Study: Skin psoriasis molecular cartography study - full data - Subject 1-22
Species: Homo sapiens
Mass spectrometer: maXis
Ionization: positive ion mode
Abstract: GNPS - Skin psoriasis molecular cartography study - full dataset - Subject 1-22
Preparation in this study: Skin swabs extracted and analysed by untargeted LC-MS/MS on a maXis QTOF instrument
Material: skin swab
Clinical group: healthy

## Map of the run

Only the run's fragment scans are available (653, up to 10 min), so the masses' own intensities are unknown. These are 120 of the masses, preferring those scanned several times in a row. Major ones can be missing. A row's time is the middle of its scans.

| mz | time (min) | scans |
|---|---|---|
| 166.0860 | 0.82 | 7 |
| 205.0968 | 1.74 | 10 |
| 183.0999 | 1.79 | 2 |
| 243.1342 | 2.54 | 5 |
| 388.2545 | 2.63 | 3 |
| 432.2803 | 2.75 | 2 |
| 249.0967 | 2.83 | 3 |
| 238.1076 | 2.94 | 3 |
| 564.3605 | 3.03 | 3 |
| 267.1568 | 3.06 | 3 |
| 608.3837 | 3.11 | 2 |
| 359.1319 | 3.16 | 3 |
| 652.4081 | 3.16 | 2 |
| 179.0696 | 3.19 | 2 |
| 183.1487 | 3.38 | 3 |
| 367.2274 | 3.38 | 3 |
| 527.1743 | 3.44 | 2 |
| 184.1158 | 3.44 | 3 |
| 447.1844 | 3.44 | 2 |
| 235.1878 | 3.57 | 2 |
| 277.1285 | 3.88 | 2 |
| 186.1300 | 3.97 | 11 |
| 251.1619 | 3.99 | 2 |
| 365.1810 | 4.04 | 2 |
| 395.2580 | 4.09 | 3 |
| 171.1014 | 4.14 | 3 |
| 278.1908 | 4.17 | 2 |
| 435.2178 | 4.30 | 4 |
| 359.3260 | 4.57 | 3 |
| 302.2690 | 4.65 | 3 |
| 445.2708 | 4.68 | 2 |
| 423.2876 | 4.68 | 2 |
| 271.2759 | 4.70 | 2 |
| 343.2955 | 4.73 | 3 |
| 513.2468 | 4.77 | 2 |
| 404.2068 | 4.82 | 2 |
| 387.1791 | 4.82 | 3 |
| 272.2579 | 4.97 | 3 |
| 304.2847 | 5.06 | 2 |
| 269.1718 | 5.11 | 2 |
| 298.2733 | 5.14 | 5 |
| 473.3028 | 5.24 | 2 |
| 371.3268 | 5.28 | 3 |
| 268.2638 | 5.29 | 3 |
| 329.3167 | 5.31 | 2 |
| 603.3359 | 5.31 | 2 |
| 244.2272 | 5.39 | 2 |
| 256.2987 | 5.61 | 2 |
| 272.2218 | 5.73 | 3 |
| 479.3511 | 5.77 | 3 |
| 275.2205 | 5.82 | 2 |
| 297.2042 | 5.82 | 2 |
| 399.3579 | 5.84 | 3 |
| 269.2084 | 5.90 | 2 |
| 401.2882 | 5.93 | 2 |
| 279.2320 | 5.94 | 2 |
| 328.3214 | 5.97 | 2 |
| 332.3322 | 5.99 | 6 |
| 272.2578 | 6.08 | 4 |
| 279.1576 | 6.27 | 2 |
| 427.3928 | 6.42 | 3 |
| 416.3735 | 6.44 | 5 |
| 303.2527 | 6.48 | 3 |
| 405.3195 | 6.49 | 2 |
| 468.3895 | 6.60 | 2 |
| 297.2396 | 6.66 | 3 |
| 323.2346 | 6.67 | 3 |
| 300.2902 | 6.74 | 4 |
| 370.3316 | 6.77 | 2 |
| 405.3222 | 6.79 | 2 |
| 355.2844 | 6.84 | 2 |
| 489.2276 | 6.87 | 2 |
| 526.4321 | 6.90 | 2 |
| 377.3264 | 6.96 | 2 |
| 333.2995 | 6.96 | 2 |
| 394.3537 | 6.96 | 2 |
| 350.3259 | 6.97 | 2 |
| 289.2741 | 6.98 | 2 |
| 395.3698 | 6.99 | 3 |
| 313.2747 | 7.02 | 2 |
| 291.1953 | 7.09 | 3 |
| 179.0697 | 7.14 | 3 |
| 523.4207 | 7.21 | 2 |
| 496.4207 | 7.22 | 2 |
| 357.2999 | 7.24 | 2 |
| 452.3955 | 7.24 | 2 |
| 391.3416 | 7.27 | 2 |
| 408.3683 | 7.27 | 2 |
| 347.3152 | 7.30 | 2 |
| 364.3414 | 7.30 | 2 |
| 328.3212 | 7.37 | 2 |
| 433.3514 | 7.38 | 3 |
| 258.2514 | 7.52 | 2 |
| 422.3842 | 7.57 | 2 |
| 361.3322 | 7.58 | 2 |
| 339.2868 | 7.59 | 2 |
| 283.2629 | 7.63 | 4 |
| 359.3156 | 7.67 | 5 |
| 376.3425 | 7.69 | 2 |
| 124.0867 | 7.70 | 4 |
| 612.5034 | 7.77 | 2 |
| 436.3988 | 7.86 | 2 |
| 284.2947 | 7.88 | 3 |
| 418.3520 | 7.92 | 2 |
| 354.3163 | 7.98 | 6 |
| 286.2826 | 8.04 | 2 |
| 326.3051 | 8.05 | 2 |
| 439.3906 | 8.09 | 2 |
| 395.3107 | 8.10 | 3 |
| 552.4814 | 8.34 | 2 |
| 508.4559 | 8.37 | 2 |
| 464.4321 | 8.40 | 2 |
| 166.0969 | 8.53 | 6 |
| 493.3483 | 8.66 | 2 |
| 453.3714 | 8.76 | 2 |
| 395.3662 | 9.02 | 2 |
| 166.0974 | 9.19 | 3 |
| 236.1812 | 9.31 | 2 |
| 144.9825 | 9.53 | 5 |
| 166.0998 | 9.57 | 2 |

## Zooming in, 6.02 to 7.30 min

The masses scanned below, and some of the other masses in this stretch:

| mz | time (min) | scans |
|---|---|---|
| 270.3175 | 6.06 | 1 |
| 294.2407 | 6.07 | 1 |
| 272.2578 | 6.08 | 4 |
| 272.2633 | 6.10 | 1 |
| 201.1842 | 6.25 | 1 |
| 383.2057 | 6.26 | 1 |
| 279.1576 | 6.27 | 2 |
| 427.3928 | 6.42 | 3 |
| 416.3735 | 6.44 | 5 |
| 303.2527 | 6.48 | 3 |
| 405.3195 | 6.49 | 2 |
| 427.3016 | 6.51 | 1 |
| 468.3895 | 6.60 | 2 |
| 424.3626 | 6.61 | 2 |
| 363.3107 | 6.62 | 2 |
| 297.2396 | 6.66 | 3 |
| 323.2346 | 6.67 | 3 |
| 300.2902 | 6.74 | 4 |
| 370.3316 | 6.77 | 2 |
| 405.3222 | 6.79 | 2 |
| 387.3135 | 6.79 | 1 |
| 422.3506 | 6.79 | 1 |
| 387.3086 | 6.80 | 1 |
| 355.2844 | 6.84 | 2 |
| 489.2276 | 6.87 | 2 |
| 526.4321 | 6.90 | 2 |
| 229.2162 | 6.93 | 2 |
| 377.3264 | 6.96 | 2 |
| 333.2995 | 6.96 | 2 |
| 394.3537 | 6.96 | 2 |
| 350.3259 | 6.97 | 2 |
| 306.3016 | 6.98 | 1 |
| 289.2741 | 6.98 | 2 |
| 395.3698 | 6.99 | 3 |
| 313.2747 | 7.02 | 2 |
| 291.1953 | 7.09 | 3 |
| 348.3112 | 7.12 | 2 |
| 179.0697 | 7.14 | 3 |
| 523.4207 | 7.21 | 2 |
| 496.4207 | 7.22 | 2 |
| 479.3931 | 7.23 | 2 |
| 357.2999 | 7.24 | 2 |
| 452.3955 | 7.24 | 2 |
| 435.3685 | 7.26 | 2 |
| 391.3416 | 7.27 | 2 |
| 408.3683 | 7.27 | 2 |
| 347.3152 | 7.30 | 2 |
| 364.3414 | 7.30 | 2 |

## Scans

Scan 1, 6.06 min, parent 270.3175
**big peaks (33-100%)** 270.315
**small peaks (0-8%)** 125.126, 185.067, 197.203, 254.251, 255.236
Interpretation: Ion formula probably C18H40N+. This scan alone may not settle the call.

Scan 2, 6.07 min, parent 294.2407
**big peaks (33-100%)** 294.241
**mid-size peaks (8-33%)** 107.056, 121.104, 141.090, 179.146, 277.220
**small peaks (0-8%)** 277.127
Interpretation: Composition C18H32NO2+; not identified further. This scan alone may not settle the call.

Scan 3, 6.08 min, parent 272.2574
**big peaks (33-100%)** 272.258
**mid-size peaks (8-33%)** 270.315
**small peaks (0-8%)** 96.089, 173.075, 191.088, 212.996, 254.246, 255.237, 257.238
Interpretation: Composition C16H34NO2+; not identified further. This scan alone may not settle the call.

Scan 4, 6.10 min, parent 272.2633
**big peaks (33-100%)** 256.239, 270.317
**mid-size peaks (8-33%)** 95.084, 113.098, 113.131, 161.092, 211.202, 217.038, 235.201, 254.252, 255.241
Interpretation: Mass differences fit H2O to 254.252.

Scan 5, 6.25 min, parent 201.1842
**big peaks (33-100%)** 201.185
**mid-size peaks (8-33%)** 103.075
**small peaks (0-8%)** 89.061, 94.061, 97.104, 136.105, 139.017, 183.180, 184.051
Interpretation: Tentatively Dodecanoic acid, CCCCCCCCCCCC(=O)O or a related isomer (C12H24O2, [M+H]+).

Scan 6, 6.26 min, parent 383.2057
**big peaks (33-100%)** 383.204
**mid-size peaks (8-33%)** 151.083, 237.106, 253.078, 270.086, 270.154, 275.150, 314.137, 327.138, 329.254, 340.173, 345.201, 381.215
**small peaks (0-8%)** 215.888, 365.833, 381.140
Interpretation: Ion formula probably C18H32NaO7+. This scan alone may not settle the call. Much of the strong signal is not assigned to this ion.

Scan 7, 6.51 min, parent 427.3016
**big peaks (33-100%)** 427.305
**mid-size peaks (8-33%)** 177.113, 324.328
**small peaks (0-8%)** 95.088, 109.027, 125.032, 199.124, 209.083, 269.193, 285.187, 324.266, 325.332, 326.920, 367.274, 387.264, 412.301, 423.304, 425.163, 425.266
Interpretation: Ion formula probably C22H44NaO6+. Another ion of the same compound would help confirm this.

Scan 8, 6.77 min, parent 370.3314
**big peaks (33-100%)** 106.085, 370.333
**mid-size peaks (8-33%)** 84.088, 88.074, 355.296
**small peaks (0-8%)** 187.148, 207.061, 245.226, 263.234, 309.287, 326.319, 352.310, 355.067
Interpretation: Composition C22H44NO3+; not identified further.
Assigned peaks:
- m/z 370.333 precursor
- m/z 187.148 C14H19+
- m/z 106.085 C4H12NO2+

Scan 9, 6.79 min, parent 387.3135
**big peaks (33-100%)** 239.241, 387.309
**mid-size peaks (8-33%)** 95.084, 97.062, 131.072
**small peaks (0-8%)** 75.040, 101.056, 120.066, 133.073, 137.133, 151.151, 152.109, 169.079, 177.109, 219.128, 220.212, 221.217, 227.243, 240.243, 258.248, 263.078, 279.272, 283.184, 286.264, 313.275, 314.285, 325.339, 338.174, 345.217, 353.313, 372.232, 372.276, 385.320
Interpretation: Fragments with one fitting formula: 137.133 C10H17+, 120.066 C4H10NO3+.

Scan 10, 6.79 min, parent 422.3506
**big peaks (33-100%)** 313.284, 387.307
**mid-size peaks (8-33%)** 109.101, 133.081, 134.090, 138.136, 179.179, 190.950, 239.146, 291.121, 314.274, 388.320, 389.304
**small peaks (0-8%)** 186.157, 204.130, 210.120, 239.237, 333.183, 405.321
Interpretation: Ion formula probably C22H48NO6+. Another ion of the same compound would help confirm this.

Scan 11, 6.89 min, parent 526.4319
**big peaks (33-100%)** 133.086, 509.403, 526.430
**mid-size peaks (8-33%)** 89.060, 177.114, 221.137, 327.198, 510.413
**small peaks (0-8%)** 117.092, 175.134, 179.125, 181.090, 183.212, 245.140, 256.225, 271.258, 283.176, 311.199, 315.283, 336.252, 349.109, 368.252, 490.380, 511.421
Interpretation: Composition C27H60NO8+; not identified further. Class: Organooxygen compounds.
Assigned peaks:
- m/z 526.430 precursor
- m/z 509.403 C27H57O8+ (NH3 lost)
- m/z 283.176 C12H27O7+
- m/z 256.225 C15H30NO2+
- m/z 183.212 C13H27+
- m/z 175.134 C9H19O3+
- m/z 117.092 C6H13O2+

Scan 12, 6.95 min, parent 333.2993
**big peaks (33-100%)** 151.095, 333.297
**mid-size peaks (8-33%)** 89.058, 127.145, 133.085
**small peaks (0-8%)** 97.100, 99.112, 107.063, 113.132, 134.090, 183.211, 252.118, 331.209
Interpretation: Ion C19H41O4+, likely [M+H]+ of C19H40O4; structure open. Class: Organooxygen compounds.
Assigned peaks:
- m/z 333.297 precursor
- m/z 183.211 C13H27+
- m/z 151.095 C6H15O4+
- m/z 113.132 C8H17+
- m/z 97.100 C7H13+
Structure candidates for C19H40O4 [M+H]+, most likely first:
- 2-[2-(2-tridecoxyethoxy)ethoxy]ethanol, CCCCCCCCCCCCCOCCOCCOCCO (51%)
- 2-[2-[2-(11-methyldodecoxy)ethoxy]ethoxy]ethanol, CC(C)CCCCCCCCCCOCCOCCOCCO (5%)
- other (44%)

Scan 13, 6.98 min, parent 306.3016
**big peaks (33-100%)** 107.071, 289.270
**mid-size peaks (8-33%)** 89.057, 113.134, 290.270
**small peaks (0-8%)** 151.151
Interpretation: Ion formula probably C17H40NO3+. Another ion of the same compound would help confirm this. Much of the strong signal is not assigned to this ion.

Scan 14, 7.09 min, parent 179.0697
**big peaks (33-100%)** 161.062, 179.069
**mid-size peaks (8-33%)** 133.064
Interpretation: Composition C10H11O3+; not identified further. This scan alone may not settle the call.

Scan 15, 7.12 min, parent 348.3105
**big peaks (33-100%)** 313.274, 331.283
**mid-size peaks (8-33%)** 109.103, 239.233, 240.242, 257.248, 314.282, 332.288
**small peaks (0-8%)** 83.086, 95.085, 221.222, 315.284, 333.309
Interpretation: Tentative: MG 16:0 (C19H38O4, [M+NH4]+). Compound class: monoacylglycerol.
Assigned peaks:
- m/z 331.283 C19H39O4+ (NH3 lost)
- m/z 313.274 C19H37O3+ (H2O + NH3 lost)
- m/z 257.248 C16H33O2+ (C3H9NO2 lost)
- m/z 95.085 C7H11+
- m/z 83.086 C6H11+

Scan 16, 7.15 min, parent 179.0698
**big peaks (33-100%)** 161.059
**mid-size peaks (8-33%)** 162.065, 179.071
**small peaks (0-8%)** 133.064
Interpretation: Composition C10H11O3+; not identified further. Class: Cinnamic acids and derivatives. May be an in-source fragment.
Assigned peaks:
- m/z 179.071 precursor
- m/z 161.059 C10H9O2+ (H2O lost)
- m/z 133.064 C9H9O+ (CH2O2 lost)

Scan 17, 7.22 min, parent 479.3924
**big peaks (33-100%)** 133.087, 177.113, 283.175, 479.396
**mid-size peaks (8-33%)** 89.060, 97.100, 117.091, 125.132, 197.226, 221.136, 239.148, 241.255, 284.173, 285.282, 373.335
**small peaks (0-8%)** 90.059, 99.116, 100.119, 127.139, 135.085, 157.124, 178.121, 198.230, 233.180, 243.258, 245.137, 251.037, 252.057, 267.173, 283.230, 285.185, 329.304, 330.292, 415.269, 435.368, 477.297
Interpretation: Composition C26H55O7+; not identified further. May be an in-source fragment.
Assigned peaks:
- m/z 479.396 precursor
- m/z 435.368 C24H51O6+ (C2H4O lost)
- m/z 329.304 C20H41O3+
- m/z 283.175 C12H27O7+
- m/z 245.137 C12H21O5+
- m/z 239.148 C10H23O6+
- m/z 197.226 C14H29+
- m/z 125.132 C9H17+
- m/z 117.091 C6H13O2+
- m/z 99.116 C7H15+
- m/z 97.100 C7H13+

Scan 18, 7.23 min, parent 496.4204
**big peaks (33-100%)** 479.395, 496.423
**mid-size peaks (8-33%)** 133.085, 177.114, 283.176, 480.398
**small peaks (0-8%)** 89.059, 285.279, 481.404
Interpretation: Tentatively 3,6,9,12,15,18-Hexaoxadotriacontan-1-ol, CCCCCCCCCCCCCCOCCOCCOCCOCCOCCOCCO or a related isomer (C26H54O7, [M+NH4]+).
Assigned peaks:
- m/z 496.423 precursor
- m/z 479.395 C26H55O7+ (NH3 lost)
- m/z 283.176 C12H27O7+

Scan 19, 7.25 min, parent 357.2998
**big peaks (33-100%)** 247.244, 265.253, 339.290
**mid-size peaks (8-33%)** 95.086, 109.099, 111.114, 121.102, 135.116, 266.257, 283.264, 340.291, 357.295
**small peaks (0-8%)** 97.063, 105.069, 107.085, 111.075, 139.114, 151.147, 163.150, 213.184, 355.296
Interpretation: Ion C21H41O4+, likely [M+H]+ of C21H40O4; structure open. Class: Glycerolipids.
Assigned peaks:
- m/z 339.290 C21H39O3+ (H2O lost)
- m/z 283.264 C18H35O2+ (C3H6O2 lost)
- m/z 265.253 C18H33O+ (C3H8O3 lost)
- m/z 213.184 C13H25O2+
- m/z 135.116 C10H15+
- m/z 121.102 C9H13+
- m/z 107.085 C8H11+
- m/z 105.069 C8H9+
- m/z 95.086 C7H11+

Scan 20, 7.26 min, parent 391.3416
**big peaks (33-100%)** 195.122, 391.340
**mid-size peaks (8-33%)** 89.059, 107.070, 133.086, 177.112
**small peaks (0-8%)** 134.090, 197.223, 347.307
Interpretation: Ion C22H47O5+, likely [M+H]+ of C22H46O5; structure open. Class: Organooxygen compounds.
Assigned peaks:
- m/z 391.340 precursor
- m/z 195.122 C8H19O5+
- m/z 107.070 C4H11O3+
Structure candidates for C22H46O5 [M+H]+, most likely first:
- 2-[2-[2-(2-tetradecoxyethoxy)ethoxy]ethoxy]ethanol, CCCCCCCCCCCCCCOCCOCCOCCOCCO (48%)
- other (52%)

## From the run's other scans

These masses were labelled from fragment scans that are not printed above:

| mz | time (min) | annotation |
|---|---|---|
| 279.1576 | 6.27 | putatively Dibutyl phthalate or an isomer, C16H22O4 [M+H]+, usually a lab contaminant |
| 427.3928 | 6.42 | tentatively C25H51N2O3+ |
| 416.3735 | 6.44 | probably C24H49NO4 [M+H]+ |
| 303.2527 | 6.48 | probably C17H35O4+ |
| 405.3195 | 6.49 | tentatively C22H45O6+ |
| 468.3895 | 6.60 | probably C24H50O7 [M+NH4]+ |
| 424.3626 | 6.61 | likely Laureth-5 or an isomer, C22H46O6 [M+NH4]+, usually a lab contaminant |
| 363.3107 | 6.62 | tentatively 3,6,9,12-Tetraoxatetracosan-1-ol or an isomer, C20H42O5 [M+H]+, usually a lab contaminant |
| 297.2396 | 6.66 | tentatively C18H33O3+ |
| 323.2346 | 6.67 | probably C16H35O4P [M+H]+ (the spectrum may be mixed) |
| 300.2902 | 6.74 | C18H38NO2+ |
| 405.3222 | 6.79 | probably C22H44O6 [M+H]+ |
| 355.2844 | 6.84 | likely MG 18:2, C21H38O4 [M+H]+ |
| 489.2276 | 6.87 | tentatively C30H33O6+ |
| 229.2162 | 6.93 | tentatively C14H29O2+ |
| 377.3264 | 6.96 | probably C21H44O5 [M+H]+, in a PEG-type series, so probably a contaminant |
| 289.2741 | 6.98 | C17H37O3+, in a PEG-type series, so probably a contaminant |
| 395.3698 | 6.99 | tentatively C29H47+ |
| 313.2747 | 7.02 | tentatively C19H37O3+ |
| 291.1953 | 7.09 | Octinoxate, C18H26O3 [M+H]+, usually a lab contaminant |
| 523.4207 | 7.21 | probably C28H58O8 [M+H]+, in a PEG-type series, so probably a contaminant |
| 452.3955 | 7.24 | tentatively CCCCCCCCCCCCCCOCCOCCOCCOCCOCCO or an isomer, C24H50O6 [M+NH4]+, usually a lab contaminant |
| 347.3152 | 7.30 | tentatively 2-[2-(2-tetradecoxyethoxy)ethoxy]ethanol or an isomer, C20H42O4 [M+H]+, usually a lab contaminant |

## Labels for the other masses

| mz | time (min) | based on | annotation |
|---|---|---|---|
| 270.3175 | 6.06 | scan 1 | tentatively C18H40N+ |
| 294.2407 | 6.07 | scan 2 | probably C18H32NO2+ |
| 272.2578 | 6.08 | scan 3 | probably C16H34NO2+ |
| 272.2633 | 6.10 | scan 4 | not assigned |
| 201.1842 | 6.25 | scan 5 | tentatively Dodecanoic acid or an isomer, C12H24O2 [M+H]+ |
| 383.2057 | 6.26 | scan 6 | tentatively C18H32NaO7+ (the spectrum may be mixed) |
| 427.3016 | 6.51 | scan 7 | tentatively C22H44NaO6+ |
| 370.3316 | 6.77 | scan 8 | C22H44NO3+ |
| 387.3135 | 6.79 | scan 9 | not assigned |
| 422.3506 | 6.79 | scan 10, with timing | probably [M+NH4]+ of the molecule that gives 405.3222 (C22H44O6) |
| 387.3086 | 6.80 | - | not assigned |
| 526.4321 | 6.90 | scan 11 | C27H60NO8+, in a PEG-type series, so probably a contaminant |
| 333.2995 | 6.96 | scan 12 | probably C19H40O4 [M+H]+, in a PEG-type series, so probably a contaminant |
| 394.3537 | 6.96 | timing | probably [M+NH4]+ of the molecule that gives 377.3264 (C21H44O5), in a PEG-type series, so probably a contaminant |
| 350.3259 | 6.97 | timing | probably [M+NH4]+ of the molecule that gives 333.2995 (C19H40O4), in a PEG-type series, so probably a contaminant |
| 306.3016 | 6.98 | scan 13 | tentatively C17H40NO3+ (the spectrum may be mixed), in a PEG-type series, so probably a contaminant |
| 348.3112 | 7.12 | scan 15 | tentatively MG 16:0 or an isomer, C19H38O4 [M+NH4]+ |
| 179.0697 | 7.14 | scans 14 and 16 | probably C10H11O3+ |
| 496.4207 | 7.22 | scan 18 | tentatively 3,6,9,12,15,18-Hexaoxadotriacontan-1-ol or an isomer, C26H54O7 [M+NH4]+, usually a lab contaminant |
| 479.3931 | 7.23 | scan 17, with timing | probably [M+H]+ of the molecule that gives 496.4207 (tentatively 3,6,9,12,15,18-Hexaoxadotriacontan-1-ol or an isomer), usually a lab contaminant |
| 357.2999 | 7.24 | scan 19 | probably C21H40O4 [M+H]+ |
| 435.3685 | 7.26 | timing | probably [M+H]+ of the molecule that gives 452.3955 (tentatively CCCCCCCCCCCCCCOCCOCCOCCOCCOCCO or an isomer), usually a lab contaminant |
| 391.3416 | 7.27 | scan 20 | probably C22H46O5 [M+H]+, in a PEG-type series, so probably a contaminant |
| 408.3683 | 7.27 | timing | probably [M+NH4]+ of the molecule that gives 391.3416 (C22H46O5), in a PEG-type series, so probably a contaminant |
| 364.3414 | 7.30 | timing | probably [M+NH4]+ of the molecule that gives 347.3152 (tentatively 2-[2-(2-tetradecoxyethoxy)ethoxy]ethanol or an isomer), usually a lab contaminant |

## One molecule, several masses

- At 6.79 min, 2 masses probably come from one molecule, C22H44O6: 405.3222 [M+H]+ and 422.3506 [M+NH4]+.
- At 6.96 min, 2 masses probably come from one molecule, C21H44O5, in a PEG-type series, so probably a contaminant: 377.3264 [M+H]+ and 394.3537 [M+NH4]+.
- At 6.96 min, 2 masses probably come from one molecule, C19H40O4, in a PEG-type series, so probably a contaminant: 333.2995 [M+H]+ and 350.3259 [M+NH4]+.
- At 7.22 min, 2 masses probably come from one molecule, tentatively 3,6,9,12,15,18-Hexaoxadotriacontan-1-ol or an isomer (C26H54O7), usually a lab contaminant: 496.4207 [M+NH4]+ and 479.3931 [M+H]+.
- At 7.24 min, 2 masses probably come from one molecule, tentatively CCCCCCCCCCCCCCOCCOCCOCCOCCOCCO or an isomer (C24H50O6), usually a lab contaminant: 452.3955 [M+NH4]+ and 435.3685 [M+H]+.
- At 7.27 min, 2 masses probably come from one molecule, C22H46O5, in a PEG-type series, so probably a contaminant: 391.3416 [M+H]+ and 408.3683 [M+NH4]+.
- At 7.30 min, 2 masses probably come from one molecule, tentatively 2-[2-(2-tetradecoxyethoxy)ethoxy]ethanol or an isomer (C20H42O4), usually a lab contaminant: 347.3152 [M+H]+ and 364.3414 [M+NH4]+.